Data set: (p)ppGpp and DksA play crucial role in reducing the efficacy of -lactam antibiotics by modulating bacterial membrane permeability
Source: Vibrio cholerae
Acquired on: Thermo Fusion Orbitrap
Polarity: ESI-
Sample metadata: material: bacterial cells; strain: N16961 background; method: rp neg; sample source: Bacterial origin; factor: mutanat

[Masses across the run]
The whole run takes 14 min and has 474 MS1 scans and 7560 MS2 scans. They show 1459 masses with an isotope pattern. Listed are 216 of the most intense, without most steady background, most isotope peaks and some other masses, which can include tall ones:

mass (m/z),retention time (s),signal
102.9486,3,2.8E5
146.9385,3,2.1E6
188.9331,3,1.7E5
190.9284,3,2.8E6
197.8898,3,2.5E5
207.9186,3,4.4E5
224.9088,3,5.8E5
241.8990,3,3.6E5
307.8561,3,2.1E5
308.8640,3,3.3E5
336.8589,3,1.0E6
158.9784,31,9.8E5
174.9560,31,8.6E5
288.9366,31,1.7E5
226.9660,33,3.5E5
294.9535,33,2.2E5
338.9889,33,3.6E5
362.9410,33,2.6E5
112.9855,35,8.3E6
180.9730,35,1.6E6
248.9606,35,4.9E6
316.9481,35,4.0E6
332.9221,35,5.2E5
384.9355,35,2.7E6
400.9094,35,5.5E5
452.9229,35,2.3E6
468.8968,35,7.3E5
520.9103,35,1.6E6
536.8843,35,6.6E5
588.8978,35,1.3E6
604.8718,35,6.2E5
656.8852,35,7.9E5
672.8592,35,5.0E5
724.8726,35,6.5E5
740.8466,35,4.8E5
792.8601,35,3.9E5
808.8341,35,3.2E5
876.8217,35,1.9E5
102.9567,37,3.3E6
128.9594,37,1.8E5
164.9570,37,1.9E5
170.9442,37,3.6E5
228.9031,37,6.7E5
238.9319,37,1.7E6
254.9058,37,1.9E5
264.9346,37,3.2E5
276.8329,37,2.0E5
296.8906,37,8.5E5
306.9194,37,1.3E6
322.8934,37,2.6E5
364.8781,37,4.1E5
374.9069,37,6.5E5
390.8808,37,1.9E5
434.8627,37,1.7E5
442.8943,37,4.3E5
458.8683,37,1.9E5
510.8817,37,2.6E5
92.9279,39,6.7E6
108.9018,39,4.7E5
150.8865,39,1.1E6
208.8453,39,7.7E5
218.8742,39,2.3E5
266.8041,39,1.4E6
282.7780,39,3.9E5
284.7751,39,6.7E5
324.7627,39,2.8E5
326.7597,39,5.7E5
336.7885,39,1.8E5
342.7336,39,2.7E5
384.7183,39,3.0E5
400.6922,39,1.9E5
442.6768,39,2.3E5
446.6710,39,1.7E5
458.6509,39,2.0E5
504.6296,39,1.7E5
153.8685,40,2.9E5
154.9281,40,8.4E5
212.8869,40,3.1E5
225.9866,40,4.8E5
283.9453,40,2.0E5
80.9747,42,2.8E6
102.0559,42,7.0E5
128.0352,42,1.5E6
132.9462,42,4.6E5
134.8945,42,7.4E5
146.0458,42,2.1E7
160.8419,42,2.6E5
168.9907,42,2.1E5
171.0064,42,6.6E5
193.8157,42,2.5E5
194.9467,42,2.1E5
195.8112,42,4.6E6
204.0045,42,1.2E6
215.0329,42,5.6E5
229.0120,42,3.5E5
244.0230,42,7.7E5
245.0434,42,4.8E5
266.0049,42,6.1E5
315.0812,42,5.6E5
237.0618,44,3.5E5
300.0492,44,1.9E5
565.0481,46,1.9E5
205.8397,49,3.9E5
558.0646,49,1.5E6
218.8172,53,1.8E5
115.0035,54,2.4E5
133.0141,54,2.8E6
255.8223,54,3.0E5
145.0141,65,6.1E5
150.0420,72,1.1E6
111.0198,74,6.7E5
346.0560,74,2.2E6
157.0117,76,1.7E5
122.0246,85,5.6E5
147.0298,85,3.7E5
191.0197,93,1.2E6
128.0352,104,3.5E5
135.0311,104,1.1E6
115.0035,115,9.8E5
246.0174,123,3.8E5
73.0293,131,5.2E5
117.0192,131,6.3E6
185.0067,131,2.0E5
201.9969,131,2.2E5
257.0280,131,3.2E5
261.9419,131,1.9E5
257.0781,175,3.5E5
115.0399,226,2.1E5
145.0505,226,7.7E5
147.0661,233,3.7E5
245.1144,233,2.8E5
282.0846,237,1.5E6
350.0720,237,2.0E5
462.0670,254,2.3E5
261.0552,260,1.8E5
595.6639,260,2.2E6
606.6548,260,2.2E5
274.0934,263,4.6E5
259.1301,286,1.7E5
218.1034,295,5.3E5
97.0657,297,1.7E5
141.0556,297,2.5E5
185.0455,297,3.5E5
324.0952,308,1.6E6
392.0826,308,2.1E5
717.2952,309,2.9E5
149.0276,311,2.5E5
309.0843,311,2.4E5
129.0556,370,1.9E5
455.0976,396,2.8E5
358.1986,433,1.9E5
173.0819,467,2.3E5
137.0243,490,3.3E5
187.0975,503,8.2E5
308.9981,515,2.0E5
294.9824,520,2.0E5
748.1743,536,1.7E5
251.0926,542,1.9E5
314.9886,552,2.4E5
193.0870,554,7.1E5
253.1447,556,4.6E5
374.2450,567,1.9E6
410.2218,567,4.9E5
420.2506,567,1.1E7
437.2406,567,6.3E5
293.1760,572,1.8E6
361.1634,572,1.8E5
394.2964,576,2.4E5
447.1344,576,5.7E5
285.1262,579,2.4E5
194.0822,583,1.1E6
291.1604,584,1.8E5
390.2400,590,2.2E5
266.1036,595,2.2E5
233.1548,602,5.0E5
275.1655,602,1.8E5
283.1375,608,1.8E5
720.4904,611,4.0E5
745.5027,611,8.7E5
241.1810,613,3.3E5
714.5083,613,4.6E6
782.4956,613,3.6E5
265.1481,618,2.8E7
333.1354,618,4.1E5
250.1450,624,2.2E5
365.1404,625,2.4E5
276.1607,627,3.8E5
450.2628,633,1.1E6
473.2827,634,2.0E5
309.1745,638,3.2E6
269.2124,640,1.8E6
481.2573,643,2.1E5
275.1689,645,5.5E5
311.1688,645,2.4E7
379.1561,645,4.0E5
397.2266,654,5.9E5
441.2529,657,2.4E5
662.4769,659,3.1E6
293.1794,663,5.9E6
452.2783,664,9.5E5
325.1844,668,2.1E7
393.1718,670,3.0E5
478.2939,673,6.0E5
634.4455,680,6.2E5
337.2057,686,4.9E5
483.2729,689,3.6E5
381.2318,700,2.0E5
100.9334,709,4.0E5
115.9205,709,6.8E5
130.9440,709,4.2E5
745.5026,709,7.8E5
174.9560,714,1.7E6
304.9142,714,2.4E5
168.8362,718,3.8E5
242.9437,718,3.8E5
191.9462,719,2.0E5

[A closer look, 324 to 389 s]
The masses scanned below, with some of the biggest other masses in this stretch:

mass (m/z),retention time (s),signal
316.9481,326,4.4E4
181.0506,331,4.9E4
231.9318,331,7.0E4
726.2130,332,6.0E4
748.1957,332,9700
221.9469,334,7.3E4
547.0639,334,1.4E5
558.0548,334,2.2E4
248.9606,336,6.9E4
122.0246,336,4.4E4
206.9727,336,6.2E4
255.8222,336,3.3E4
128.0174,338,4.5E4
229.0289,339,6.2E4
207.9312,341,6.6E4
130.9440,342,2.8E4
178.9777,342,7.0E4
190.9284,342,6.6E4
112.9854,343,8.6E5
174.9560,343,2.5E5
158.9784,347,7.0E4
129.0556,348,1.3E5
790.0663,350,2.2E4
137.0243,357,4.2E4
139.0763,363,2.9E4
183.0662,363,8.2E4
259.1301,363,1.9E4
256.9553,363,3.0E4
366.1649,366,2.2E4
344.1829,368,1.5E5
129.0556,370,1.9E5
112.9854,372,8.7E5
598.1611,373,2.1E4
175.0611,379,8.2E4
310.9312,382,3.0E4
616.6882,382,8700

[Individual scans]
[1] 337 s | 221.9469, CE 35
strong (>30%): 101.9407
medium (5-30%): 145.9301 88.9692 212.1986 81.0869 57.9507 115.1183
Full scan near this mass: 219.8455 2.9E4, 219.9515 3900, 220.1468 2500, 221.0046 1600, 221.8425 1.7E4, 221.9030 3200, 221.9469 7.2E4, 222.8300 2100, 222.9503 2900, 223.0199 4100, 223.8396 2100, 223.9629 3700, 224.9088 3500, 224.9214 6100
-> Likely inorganic or metal-containing ion. Estimated probability 0.80.

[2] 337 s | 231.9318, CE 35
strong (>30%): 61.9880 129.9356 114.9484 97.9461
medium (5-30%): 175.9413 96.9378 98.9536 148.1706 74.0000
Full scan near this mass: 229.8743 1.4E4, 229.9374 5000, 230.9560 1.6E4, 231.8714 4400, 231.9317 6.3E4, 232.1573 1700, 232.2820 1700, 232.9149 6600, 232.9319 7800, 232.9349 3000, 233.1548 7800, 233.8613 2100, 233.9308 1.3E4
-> Likely inorganic or metal-containing ion. Estimated probability 0.80.

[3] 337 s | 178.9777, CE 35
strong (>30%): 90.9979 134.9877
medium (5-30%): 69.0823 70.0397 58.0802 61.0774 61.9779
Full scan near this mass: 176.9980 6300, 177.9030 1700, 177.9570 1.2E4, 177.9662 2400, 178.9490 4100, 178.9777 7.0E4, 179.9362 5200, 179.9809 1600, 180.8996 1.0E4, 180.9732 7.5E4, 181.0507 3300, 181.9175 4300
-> Losses from the precursor: CO2 to 134.9877. No confident formula. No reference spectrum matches.

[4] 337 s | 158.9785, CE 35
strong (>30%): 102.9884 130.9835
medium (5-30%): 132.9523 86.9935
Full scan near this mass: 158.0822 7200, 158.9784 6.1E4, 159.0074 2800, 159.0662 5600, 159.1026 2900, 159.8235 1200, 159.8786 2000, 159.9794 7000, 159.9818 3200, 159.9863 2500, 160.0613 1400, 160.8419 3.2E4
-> Probably not a sample metabolite as such: magnesium adduct ion, MgC3H3O6-. Estimated probability 0.86.

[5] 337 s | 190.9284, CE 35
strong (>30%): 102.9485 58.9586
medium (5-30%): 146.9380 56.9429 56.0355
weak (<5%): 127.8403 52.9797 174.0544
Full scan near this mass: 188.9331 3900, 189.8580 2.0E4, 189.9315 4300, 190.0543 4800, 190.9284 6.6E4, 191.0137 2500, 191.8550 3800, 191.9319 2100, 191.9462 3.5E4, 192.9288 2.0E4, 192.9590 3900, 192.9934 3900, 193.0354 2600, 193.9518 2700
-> Likely inorganic or metal-containing ion. Estimated probability 0.80.

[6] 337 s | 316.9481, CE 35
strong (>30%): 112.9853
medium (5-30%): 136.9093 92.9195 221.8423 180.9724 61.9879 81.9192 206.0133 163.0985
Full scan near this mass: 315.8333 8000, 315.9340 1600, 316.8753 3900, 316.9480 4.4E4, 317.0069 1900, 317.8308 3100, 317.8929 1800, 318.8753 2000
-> Likely inorganic or metal-containing ion. Estimated probability 0.80.

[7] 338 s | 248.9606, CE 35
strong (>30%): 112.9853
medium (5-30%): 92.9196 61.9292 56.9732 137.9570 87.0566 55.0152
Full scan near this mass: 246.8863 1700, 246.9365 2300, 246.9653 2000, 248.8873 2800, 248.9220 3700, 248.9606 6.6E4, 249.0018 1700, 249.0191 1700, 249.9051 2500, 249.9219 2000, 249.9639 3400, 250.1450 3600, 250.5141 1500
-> Likely inorganic or metal-containing ion. Estimated probability 0.65.

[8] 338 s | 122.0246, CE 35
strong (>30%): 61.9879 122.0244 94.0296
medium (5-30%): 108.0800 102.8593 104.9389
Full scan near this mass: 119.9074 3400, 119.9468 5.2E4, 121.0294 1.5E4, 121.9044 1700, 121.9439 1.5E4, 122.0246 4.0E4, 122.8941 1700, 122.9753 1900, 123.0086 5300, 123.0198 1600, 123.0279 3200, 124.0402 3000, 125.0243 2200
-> Likely inorganic or metal-containing ion. Estimated probability 0.65.

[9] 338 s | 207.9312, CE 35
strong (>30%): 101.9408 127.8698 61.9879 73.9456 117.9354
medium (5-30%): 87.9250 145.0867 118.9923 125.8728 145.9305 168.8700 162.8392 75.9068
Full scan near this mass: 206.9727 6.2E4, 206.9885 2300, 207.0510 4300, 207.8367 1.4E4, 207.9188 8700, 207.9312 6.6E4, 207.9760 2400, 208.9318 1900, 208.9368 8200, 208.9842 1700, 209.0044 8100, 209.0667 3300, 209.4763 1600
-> Likely inorganic or metal-containing ion. Estimated probability 0.80.

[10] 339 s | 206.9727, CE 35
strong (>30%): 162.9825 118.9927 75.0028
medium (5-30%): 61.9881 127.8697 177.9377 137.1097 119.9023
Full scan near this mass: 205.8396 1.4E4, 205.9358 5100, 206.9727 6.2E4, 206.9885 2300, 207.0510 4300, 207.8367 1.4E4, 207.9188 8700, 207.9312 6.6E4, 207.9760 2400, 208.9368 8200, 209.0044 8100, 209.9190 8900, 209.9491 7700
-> Likely inorganic or metal-containing ion. This scan alone may not settle the call. Estimated probability 0.78.

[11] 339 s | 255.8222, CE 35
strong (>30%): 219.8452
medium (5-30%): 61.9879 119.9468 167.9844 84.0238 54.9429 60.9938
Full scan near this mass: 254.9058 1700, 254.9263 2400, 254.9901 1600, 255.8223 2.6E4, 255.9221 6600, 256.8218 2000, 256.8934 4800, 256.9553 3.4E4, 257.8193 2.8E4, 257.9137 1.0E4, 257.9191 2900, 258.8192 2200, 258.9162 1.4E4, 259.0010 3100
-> Likely inorganic or metal-containing ion. This scan alone may not settle the call. Estimated probability 0.78.

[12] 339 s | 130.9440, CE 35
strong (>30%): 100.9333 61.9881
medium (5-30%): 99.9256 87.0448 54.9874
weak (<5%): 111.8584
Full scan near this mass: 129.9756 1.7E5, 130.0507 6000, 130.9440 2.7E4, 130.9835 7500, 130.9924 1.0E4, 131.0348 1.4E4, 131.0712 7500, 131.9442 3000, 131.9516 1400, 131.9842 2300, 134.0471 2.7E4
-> Likely inorganic or metal-containing ion. Estimated probability 0.80. The spectrum may be mixed.

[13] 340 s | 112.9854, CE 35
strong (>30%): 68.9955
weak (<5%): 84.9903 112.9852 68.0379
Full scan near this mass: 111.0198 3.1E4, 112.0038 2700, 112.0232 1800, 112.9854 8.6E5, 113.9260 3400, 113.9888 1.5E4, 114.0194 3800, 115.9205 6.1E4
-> Likely Trifluoroacetic acid, O=C(O)C(F)(F)F (C2HF3O2, [M-H]-). Estimated probability 0.77. Likely class: Carboxylic acids and derivatives.
Annotated peaks:
  68.9955 CF3-
  112.9852 C2F3O2- precursor
Candidates for C2HF3O2 [M-H]-, with the chance of each:
  Trifluoroacetic acid, O=C(O)C(F)(F)F: 77%
  something else: 23%

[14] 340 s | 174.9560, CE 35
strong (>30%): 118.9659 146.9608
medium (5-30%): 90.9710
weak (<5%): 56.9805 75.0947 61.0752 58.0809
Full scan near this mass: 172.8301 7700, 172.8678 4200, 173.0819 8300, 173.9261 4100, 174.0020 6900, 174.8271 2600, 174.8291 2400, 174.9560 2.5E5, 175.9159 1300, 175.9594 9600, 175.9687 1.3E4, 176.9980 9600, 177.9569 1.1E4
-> Probably not a sample metabolite as such: calcium adduct ion, CaC3H3O6-. Estimated probability 0.89.

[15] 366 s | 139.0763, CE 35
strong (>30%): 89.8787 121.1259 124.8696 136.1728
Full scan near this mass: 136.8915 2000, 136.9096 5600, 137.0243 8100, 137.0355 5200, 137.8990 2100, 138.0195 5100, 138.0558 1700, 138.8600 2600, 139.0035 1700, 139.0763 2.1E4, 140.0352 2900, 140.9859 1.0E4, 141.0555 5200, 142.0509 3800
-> Best ion formula, uncertain: C8H11O2-. Much of the strong signal is not assigned to this ion.

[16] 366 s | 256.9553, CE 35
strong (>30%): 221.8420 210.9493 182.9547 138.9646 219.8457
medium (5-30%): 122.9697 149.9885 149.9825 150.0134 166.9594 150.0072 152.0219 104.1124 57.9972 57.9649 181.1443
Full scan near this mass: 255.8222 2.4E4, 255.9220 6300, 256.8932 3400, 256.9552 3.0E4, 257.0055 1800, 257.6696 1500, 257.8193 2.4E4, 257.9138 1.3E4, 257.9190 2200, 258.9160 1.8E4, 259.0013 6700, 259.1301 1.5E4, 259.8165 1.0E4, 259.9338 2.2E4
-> Likely inorganic or metal-containing ion. Estimated probability 0.80.

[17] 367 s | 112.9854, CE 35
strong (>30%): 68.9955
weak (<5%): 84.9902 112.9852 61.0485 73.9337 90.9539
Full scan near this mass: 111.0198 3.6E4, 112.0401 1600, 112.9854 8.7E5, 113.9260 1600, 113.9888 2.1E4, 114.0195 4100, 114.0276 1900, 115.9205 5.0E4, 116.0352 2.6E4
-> [M-H]- of C2HF3O2; best candidate, uncertain: Trifluoroacetic acid, O=C(O)C(F)(F)F. Estimated probability 0.60.
Annotated peaks:
  68.9955 CF3-
  112.9852 C2F3O2- precursor
Candidates for C2HF3O2 [M-H]-, with the chance of each:
  Trifluoroacetic acid, O=C(O)C(F)(F)F: 60%
  something else: 40%

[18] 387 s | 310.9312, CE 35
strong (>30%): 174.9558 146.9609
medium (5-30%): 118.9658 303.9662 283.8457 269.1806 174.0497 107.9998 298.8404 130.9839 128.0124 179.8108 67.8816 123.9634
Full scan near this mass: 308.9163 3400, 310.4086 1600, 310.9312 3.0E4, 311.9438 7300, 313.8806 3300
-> Likely inorganic or metal-containing ion. Estimated probability 0.80.

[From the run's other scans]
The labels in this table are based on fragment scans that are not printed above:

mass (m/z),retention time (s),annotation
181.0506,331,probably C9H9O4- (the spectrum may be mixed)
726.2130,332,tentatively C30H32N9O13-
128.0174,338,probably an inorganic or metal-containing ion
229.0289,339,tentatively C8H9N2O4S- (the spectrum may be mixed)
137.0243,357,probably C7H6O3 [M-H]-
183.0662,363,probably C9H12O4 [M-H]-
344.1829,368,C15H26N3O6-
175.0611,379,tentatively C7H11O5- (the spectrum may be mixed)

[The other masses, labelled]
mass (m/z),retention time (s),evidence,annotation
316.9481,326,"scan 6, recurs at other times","probably an inorganic or metal-containing ion (perhaps background, or a peak's tail)"
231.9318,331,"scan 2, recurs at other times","probably an inorganic or metal-containing ion (perhaps background, or a peak's tail)"
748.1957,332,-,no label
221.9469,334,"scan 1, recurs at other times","probably an inorganic or metal-containing ion (perhaps background, or a peak's tail)"
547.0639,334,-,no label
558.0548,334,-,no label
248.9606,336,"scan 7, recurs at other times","probably an inorganic or metal-containing ion (perhaps background, or a peak's tail)"
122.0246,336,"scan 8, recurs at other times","probably an inorganic or metal-containing ion (perhaps background, or a peak's tail)"
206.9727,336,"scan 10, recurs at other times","probably an inorganic or metal-containing ion (perhaps background, or a peak's tail)"
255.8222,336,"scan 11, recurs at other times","probably an inorganic or metal-containing ion (perhaps background, or a peak's tail)"
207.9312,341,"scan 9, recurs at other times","probably an inorganic or metal-containing ion (perhaps background, or a peak's tail)"
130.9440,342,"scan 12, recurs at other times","probably an inorganic or metal-containing ion (perhaps background, or a peak's tail)"
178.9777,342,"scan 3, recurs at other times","no label (perhaps background, or a peak's tail)"
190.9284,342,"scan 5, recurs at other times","probably an inorganic or metal-containing ion (perhaps background, or a peak's tail)"
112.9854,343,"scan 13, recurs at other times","likely Trifluoroacetic acid, C2HF3O2 [M-H]-, usually a lab contaminant (perhaps background, or a peak's tail)"
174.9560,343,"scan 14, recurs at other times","probably a calcium adduct ion (perhaps background, or a peak's tail)"
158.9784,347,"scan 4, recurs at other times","probably a magnesium adduct ion (perhaps background, or a peak's tail)"
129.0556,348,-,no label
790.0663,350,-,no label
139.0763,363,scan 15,tentatively C8H11O2- (the spectrum may be mixed)
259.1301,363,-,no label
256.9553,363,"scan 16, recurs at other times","probably an inorganic or metal-containing ion (perhaps background, or a peak's tail)"
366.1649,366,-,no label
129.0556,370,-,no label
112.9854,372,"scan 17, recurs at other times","tentatively Trifluoroacetic acid, C2HF3O2 [M-H]-, usually a lab contaminant (perhaps background, or a peak's tail)"
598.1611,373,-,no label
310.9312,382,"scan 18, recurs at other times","probably an inorganic or metal-containing ion (perhaps background, or a peak's tail)"
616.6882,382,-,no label